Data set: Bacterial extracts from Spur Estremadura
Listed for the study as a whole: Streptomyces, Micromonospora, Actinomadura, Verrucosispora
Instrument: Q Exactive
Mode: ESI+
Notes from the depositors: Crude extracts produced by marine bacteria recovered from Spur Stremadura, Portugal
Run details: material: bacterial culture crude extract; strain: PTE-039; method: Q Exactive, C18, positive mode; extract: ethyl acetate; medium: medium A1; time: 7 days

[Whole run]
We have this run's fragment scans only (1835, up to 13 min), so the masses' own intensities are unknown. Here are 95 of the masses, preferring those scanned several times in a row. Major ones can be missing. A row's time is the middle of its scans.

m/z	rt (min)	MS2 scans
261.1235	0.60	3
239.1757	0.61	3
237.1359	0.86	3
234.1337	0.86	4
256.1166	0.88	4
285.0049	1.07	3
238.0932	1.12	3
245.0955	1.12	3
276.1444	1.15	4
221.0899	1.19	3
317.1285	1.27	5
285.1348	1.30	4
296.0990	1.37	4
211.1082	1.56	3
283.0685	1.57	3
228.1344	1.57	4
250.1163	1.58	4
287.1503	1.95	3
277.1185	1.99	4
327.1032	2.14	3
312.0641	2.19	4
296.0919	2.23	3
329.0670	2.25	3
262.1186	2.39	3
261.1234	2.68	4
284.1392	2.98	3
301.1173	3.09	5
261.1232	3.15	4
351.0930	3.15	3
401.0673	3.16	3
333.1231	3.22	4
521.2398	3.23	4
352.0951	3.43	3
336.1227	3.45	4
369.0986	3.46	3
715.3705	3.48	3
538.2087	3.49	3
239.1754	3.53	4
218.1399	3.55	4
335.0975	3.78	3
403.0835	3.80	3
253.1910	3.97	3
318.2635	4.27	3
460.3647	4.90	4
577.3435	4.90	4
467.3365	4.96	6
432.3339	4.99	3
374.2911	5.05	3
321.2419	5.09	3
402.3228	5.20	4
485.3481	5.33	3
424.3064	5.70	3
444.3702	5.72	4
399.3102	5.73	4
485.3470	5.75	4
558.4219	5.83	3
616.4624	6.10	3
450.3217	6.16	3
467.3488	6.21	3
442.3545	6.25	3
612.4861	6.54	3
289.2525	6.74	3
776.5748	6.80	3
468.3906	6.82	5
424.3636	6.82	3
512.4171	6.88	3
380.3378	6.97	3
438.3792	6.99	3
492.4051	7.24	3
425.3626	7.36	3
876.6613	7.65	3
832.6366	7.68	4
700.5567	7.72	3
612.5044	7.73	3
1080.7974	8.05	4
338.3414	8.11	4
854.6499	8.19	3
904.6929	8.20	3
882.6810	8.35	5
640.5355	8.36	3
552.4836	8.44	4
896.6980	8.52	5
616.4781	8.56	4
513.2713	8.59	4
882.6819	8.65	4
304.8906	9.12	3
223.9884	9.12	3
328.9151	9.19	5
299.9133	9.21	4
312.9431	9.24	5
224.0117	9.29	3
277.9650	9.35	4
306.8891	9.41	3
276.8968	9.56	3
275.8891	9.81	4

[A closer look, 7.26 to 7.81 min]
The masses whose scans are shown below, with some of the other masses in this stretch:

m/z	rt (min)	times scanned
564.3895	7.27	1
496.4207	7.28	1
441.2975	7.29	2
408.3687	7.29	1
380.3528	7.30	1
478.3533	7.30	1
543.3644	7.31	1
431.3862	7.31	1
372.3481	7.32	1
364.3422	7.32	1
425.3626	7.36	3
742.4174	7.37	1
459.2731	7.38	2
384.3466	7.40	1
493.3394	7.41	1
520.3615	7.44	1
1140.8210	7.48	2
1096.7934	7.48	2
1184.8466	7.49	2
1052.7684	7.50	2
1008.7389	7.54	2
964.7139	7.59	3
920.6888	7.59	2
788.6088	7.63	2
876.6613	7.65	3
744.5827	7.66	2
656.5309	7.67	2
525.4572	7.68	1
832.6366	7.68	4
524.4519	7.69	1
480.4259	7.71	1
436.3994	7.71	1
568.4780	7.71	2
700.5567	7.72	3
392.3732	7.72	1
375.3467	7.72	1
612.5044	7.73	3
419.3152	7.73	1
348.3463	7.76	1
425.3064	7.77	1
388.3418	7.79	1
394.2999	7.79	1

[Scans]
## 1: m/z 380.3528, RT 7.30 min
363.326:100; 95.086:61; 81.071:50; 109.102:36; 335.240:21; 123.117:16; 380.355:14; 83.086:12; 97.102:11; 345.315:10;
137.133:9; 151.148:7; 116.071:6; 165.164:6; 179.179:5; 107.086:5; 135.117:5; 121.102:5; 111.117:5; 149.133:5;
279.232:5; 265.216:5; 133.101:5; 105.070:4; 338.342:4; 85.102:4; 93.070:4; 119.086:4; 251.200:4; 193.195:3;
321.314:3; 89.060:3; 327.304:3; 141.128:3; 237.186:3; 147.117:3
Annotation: The ion is C24H46NO2+.
Assigned peaks: 81.071 = C6H9+; 83.086 = C6H11+; 85.102 = C6H13+; 95.086 = C7H11+; 97.102 = C7H13+; 105.070 = C8H9+; 107.086 = C8H11+; 109.102 = C8H13+; 111.117 = C8H15+; 121.102 = C9H13+; 123.117 = C9H15+; 133.101 = C10H13+; 135.117 = C10H15+; 137.133 = C10H17+; 149.133 = C11H17+; 151.148 = C11H19+; 165.164 = C12H21+; 179.179 = C13H23+; 265.216 = C17H29O2+; 279.232 = C18H31O2+; 338.342 = C22H44NO+; 345.315 = C24H41O+; 363.326 = C24H43O2+; 380.355 = C24H46NO2+ (precursor)

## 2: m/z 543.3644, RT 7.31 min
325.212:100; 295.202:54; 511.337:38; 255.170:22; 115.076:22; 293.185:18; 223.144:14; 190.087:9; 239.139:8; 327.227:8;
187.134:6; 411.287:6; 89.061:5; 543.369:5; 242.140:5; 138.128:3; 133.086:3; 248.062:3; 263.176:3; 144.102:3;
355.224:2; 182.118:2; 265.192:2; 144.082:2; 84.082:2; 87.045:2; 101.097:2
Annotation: Ion formula probably C28H51N2O8+.
Assigned peaks: 115.076 = C6H11O2+; 187.134 = C10H19O3+; 190.087 = C11H12NO2+; 223.144 = C12H19N2O2+; 239.139 = C12H19N2O3+; 255.170 = C13H23N2O3+; 293.185 = C16H25N2O3+; 295.202 = C16H27N2O3+; 325.212 = C17H29N2O4+; 327.227 = C17H31N2O4+; 411.287 = C22H39N2O5+; 511.337 = C27H47N2O7+; 543.369 = C28H51N2O8+ (precursor)

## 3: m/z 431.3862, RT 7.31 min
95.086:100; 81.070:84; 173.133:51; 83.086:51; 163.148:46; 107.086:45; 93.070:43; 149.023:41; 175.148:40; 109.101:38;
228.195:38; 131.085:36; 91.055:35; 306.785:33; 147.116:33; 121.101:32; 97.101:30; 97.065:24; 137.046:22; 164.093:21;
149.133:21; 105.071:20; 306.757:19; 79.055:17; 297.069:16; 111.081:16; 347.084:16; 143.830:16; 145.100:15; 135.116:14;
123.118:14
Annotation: Formula candidates: C24H51N2O4+ 0.10. Fragments with one fitting formula: 173.133 C13H17+, 164.093 C7H10N5+, 163.148 C12H19+, 149.133 C11H17+, 147.116 C11H15+, 137.046 C5H5N4O+, 135.116 C10H15+, 131.085 C10H11+, 121.101 C9H13+, 111.081 C7H11O+, 109.101 C8H13+, 107.086 C8H11+, 97.101 C7H13+, 97.065 C6H9O+, 95.086 C7H11+, 93.070 C7H9+, 91.055 C7H7+, 83.086 C6H11+, 81.070 C6H9+, 79.055 C6H7+. Possible markers: 91.055 (benzyl or tropylium).

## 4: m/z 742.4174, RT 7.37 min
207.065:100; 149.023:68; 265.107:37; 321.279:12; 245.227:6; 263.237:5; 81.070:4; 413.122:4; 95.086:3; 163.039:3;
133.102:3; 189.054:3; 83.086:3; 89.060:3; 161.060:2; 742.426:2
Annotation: Formula candidates: C41H60NO11+ 0.22.

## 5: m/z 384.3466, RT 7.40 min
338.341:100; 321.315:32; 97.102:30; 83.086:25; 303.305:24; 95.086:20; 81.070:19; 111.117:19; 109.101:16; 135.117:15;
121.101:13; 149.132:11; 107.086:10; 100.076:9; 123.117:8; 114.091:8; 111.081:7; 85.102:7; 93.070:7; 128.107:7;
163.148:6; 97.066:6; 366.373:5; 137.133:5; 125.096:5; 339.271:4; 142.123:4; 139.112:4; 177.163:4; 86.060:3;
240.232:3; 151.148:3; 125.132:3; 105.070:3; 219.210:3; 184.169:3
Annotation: C23H46NO3+; most likely C23H45NO3 as [M+H]+. No structure assigned.
Assigned peaks: 81.070 = C6H9+; 83.086 = C6H11+; 85.102 = C6H13+; 93.070 = C7H9+; 95.086 = C7H11+; 97.066 = C6H9O+; 97.102 = C7H13+; 100.076 = C5H10NO+; 107.086 = C8H11+; 109.101 = C8H13+; 111.081 = C7H11O+; 111.117 = C8H15+; 114.091 = C6H12NO+; 121.101 = C9H13+; 123.117 = C9H15+; 125.096 = C8H13O+; 128.107 = C7H14NO+; 135.117 = C10H15+; 137.133 = C10H17+; 142.123 = C8H16NO+; 149.132 = C11H17+; 163.148 = C12H19+; 303.305 = C22H39+; 321.315 = C22H41O+; 338.341 = C22H44NO+
Ranked candidates for C23H45NO3 [M+H]+: 23-amino-23-oxotricosanoic acid, NC(=O)CCCCCCCCCCCCCCCCCCCCCC(=O)O: 0.14; not listed: 0.86

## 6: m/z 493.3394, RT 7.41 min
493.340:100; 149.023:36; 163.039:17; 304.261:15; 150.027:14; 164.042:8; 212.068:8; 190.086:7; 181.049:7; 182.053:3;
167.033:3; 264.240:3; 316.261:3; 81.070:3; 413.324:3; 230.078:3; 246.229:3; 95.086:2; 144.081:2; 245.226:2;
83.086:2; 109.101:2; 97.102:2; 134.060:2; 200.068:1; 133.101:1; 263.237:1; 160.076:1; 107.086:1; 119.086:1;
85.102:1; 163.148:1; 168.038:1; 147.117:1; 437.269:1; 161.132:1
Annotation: Fragments with one fitting formula: 144.081 C10H10N+, 109.101 C8H13+, 95.086 C7H11+, 83.086 C6H11+, 81.070 C6H9+.

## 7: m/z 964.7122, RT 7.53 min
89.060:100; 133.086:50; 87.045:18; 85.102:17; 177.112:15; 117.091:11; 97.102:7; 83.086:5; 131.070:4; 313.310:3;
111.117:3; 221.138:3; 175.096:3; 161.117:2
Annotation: C48H102NO17+; most likely C48H98O17 as [M+NH4]+. No structure assigned.
Assigned peaks: 83.086 = C6H11+; 85.102 = C6H13+; 87.045 = C4H7O2+; 89.060 = C4H9O2+; 97.102 = C7H13+; 117.091 = C6H13O2+; 131.070 = C6H11O3+; 133.086 = C6H13O3+; 177.112 = C8H17O4+

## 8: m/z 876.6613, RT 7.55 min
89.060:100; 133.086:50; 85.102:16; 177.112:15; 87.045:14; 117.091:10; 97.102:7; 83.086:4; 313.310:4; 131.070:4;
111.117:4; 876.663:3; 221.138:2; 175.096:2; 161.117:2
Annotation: C44H94NO15+; most likely C44H90O15 as [M+NH4]+. No structure assigned. Class: Organooxygen compounds.
Assigned peaks: 83.086 = C6H11+; 85.102 = C6H13+; 87.045 = C4H7O2+; 89.060 = C4H9O2+; 97.102 = C7H13+; 117.091 = C6H13O2+; 131.070 = C6H11O3+; 133.086 = C6H13O3+; 177.112 = C8H17O4+; 313.310 = C20H41O2+; 876.663 = C44H94NO15+ (precursor)
Ranked candidates for C44H90O15 [M+NH4]+: CCCCCCCCCCCCCCCCOCCOCCOCCOCCOCCOCCOCCOCCOCCOCCOCCOCCOCCOCCO: 0.43; not listed: 0.57

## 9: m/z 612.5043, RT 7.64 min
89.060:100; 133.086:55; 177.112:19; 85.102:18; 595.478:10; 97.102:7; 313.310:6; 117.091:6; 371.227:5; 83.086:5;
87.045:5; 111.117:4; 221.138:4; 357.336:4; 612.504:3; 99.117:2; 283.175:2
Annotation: [M+NH4]+ of C32H66O9; a weak lead is CCCCCCCCCCCCCCCCOCCOCCOCCOCCOCCOCCOCCOCCO or something close to it. Class: Organooxygen compounds.
Assigned peaks: 83.086 = C6H11+; 85.102 = C6H13+; 87.045 = C4H7O2+; 97.102 = C7H13+; 111.117 = C8H15+; 117.091 = C6H13O2+; 313.310 = C20H41O2+; 371.227 = C16H35O9+; 595.478 = C32H67O9+; 612.504 = C32H70NO9+ (precursor)

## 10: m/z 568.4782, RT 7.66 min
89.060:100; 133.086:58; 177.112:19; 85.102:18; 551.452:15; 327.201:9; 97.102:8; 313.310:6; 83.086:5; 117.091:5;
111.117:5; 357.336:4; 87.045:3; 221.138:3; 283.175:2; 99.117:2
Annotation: [M+NH4]+ of C30H62O8; a weak lead is CCCCCCCCCCCCCCCCOCCOCCOCCOCCOCCOCCOCCO or something close to it. Class: Organooxygen compounds.
Assigned peaks: 83.086 = C6H11+; 85.102 = C6H13+; 97.102 = C7H13+; 111.117 = C8H15+; 117.091 = C6H13O2+; 327.201 = C14H31O8+; 551.452 = C30H63O8+

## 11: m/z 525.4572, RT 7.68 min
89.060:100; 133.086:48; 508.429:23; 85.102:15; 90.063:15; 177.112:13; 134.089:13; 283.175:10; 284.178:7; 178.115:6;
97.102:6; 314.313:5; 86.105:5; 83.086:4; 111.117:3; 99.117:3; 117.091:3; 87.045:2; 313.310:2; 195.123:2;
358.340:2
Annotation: C28H62NO7+; most likely C28H58O7 as [M+NH4]+. No structure assigned. The selected precursor is its M+1 isotope peak.

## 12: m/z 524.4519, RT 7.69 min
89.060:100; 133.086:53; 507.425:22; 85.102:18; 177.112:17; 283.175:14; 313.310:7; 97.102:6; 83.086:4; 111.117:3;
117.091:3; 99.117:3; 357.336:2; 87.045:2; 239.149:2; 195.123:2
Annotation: [M+NH4]+ of C28H58O7; a weak lead is CCCCCCCCCCCCCCCCOCCOCCOCCOCCOCCOCCO or something close to it. Class: Organooxygen compounds.
Assigned peaks: 83.086 = C6H11+; 85.102 = C6H13+; 97.102 = C7H13+; 283.175 = C12H27O7+; 507.425 = C28H59O7+

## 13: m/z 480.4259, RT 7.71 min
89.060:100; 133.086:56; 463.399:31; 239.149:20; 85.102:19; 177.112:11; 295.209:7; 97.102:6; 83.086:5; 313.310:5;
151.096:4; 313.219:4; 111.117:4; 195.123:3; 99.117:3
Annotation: [M+NH4]+ of C26H54O6; a weak lead is 2-[2-[2-[2-(2-hexadecoxyethoxy)ethoxy]ethoxy]ethoxy]ethanol, CCCCCCCCCCCCCCCCOCCOCCOCCOCCOCCO or something close to it. Class: Organooxygen compounds.
Assigned peaks: 83.086 = C6H11+; 85.102 = C6H13+; 97.102 = C7H13+; 151.096 = C6H15O4+; 239.149 = C10H23O6+; 463.399 = C26H55O6+

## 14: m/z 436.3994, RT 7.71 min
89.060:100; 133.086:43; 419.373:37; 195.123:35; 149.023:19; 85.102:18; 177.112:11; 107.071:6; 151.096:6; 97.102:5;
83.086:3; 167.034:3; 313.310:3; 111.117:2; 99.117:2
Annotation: [M+NH4]+ of C24H50O5; probably 2-[2-[2-(2-hexadecoxyethoxy)ethoxy]ethoxy]ethanol, CCCCCCCCCCCCCCCCOCCOCCOCCOCCO or a near isomer. Class: Organooxygen compounds.
Assigned peaks: 85.102 = C6H13+; 97.102 = C7H13+; 107.071 = C4H11O3+; 151.096 = C6H15O4+; 195.123 = C8H19O5+; 419.373 = C24H51O5+

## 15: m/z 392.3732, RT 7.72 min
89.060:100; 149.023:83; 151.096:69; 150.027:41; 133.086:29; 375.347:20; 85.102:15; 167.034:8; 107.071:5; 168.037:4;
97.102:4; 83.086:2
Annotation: [M+NH4]+ of C22H46O4; probably 2-[2-(2-hexadecoxyethoxy)ethoxy]ethanol, CCCCCCCCCCCCCCCCOCCOCCOCCO or a near isomer.
Assigned peaks: 85.102 = C6H13+; 107.071 = C4H11O3+; 151.096 = C6H15O4+; 375.347 = C22H47O4+

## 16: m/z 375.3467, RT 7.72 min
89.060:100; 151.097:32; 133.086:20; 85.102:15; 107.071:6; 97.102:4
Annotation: Comes out with scan 15, and the two masses fit one molecule, C22H46O4, as [M+NH4]+ there and [M+H]+ here. [M+H]+ of C22H46O4; probably 2-[2-(2-hexadecoxyethoxy)ethoxy]ethanol, CCCCCCCCCCCCCCCCOCCOCCOCCO or a near isomer. Class: Organooxygen compounds.
Assigned peaks: 85.102 = C6H13+; 107.071 = C4H11O3+; 151.097 = C6H15O4+

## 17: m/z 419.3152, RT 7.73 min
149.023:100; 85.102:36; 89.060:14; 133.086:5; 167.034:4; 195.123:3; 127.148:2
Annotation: The ion is C26H43O4+. Class: Benzene and substituted derivatives.
Assigned peaks: 85.102 = C6H13+; 149.023 = C8H5O3+; 167.034 = C8H7O4+

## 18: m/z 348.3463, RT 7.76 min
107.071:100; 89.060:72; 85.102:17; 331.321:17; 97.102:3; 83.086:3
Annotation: C20H46NO3+; most likely C20H42O3 as [M+NH4]+. No structure assigned. Class: Organooxygen compounds.
Assigned peaks: 85.102 = C6H13+; 107.071 = C4H11O3+; 331.321 = C20H43O3+

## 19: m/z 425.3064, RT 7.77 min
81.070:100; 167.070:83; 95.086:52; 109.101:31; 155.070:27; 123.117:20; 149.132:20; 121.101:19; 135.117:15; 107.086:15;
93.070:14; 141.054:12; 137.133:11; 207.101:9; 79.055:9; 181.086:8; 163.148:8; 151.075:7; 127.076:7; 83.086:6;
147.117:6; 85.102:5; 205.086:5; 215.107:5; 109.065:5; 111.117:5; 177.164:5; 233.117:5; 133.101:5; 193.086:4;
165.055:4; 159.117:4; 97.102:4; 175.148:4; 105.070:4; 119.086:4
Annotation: C28H41O3+; most likely C28H40O3 as [M+H]+. No structure assigned. Class: Prenol lipids.
Assigned peaks: 79.055 = C6H7+; 81.070 = C6H9+; 83.086 = C6H11+; 85.102 = C6H13+; 93.070 = C7H9+; 95.086 = C7H11+; 107.086 = C8H11+; 109.065 = C7H9O+; 109.101 = C8H13+; 111.117 = C8H15+; 121.101 = C9H13+; 123.117 = C9H15+; 127.076 = C7H11O2+; 133.101 = C10H13+; 135.117 = C10H15+; 137.133 = C10H17+; 141.054 = C7H9O3+; 147.117 = C11H15+; 149.132 = C11H17+; 151.075 = C9H11O2+; 155.070 = C8H11O3+; 159.117 = C12H15+; 163.148 = C12H19+; 165.055 = C9H9O3+; 167.070 = C9H11O3+; 177.164 = C13H21+; 181.086 = C10H13O3+; 193.086 = C11H13O3+; 205.086 = C12H13O3+; 207.101 = C12H15O3+; 215.107 = C14H15O2+; 233.117 = C14H17O3+
Ranked candidates for C28H40O3 [M+H]+: COC1=CC(=O)C(C)=C(CC=C(C)CCC=C(C)CCC=C(C)CCC=C(C)C)C1=O: 0.45; COC1=CC(=O)C(CC=C(C)CCC=C(C)CCC=C(C)CCC=C(C)C)=C(C)C1=O (in silico): 0.03; not listed: 0.52

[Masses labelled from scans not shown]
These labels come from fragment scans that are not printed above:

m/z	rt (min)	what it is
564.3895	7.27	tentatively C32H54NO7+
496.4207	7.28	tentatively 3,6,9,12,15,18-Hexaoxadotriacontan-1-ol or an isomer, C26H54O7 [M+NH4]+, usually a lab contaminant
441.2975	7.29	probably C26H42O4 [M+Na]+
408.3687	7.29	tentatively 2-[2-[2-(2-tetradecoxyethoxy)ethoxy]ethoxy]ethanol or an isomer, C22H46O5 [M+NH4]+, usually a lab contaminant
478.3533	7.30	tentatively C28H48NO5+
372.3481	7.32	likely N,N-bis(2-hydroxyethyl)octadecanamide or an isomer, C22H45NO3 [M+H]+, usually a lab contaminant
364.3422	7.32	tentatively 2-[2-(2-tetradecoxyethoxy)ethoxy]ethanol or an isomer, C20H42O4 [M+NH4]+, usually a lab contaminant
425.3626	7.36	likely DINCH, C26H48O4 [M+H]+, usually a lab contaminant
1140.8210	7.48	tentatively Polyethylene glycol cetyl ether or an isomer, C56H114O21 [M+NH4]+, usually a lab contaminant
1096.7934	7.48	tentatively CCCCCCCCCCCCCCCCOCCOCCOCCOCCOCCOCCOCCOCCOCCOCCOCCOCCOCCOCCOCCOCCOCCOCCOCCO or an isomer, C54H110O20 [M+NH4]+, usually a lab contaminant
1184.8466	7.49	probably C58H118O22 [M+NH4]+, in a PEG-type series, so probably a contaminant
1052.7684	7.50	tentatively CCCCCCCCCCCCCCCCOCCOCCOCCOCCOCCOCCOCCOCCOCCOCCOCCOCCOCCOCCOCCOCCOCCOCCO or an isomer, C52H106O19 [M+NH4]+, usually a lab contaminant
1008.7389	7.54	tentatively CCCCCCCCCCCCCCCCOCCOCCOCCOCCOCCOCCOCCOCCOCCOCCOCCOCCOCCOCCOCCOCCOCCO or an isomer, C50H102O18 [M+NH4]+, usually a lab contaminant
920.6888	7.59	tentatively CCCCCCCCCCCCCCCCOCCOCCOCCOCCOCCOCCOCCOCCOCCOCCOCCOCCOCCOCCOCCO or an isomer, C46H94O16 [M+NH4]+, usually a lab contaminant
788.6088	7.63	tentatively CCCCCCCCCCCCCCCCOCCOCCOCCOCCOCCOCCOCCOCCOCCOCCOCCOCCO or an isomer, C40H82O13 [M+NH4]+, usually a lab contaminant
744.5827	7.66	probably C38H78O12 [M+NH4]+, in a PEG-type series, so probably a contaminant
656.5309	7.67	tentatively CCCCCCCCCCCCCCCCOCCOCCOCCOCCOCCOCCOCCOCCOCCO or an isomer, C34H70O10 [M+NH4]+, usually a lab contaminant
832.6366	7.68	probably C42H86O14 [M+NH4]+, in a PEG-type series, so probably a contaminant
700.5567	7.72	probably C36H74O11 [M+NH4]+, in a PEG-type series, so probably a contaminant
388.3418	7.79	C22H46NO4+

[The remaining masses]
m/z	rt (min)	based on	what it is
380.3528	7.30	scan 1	C24H46NO2+
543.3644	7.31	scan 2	tentatively C28H51N2O8+
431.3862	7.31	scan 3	no label
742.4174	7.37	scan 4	no label
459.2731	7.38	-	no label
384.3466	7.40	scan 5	probably C23H45NO3 [M+H]+
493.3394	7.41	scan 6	no label
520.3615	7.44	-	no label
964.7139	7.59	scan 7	probably C48H98O17 [M+NH4]+, in a PEG-type series, so probably a contaminant
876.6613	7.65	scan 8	probably C44H90O15 [M+NH4]+, in a PEG-type series, so probably a contaminant
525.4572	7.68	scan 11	perhaps an isotope peak of C28H62NO7+
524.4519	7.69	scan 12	tentatively CCCCCCCCCCCCCCCCOCCOCCOCCOCCOCCOCCO or an isomer, C28H58O7 [M+NH4]+, usually a lab contaminant
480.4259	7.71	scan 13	tentatively 2-[2-[2-[2-(2-hexadecoxyethoxy)ethoxy]ethoxy]ethoxy]ethanol or an isomer, C26H54O6 [M+NH4]+, usually a lab contaminant
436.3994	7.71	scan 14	likely 2-[2-[2-(2-hexadecoxyethoxy)ethoxy]ethoxy]ethanol or an isomer, C24H50O5 [M+NH4]+, usually a lab contaminant
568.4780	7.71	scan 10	tentatively CCCCCCCCCCCCCCCCOCCOCCOCCOCCOCCOCCOCCO or an isomer, C30H62O8 [M+NH4]+, usually a lab contaminant
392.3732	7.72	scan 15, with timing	probably [M+NH4]+ of the molecule that gives 375.3467 (likely 2-[2-(2-hexadecoxyethoxy)ethoxy]ethanol or an isomer), usually a lab contaminant
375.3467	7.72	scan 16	likely 2-[2-(2-hexadecoxyethoxy)ethoxy]ethanol or an isomer, C22H46O4 [M+H]+, usually a lab contaminant
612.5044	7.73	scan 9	tentatively CCCCCCCCCCCCCCCCOCCOCCOCCOCCOCCOCCOCCOCCO or an isomer, C32H66O9 [M+NH4]+, usually a lab contaminant
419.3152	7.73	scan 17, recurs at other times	C26H43O4+ (perhaps background, or a peak's tail)
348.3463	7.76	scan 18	probably C20H42O3 [M+NH4]+, in a PEG-type series, so probably a contaminant
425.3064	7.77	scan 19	probably C28H40O3 [M+H]+
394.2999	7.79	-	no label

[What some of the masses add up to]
- At 7.72 min, 2 masses probably come from one molecule, likely 2-[2-(2-hexadecoxyethoxy)ethoxy]ethanol or an isomer (C22H46O4), usually a lab contaminant: 375.3467 [M+H]+ and 392.3732 [M+NH4]+.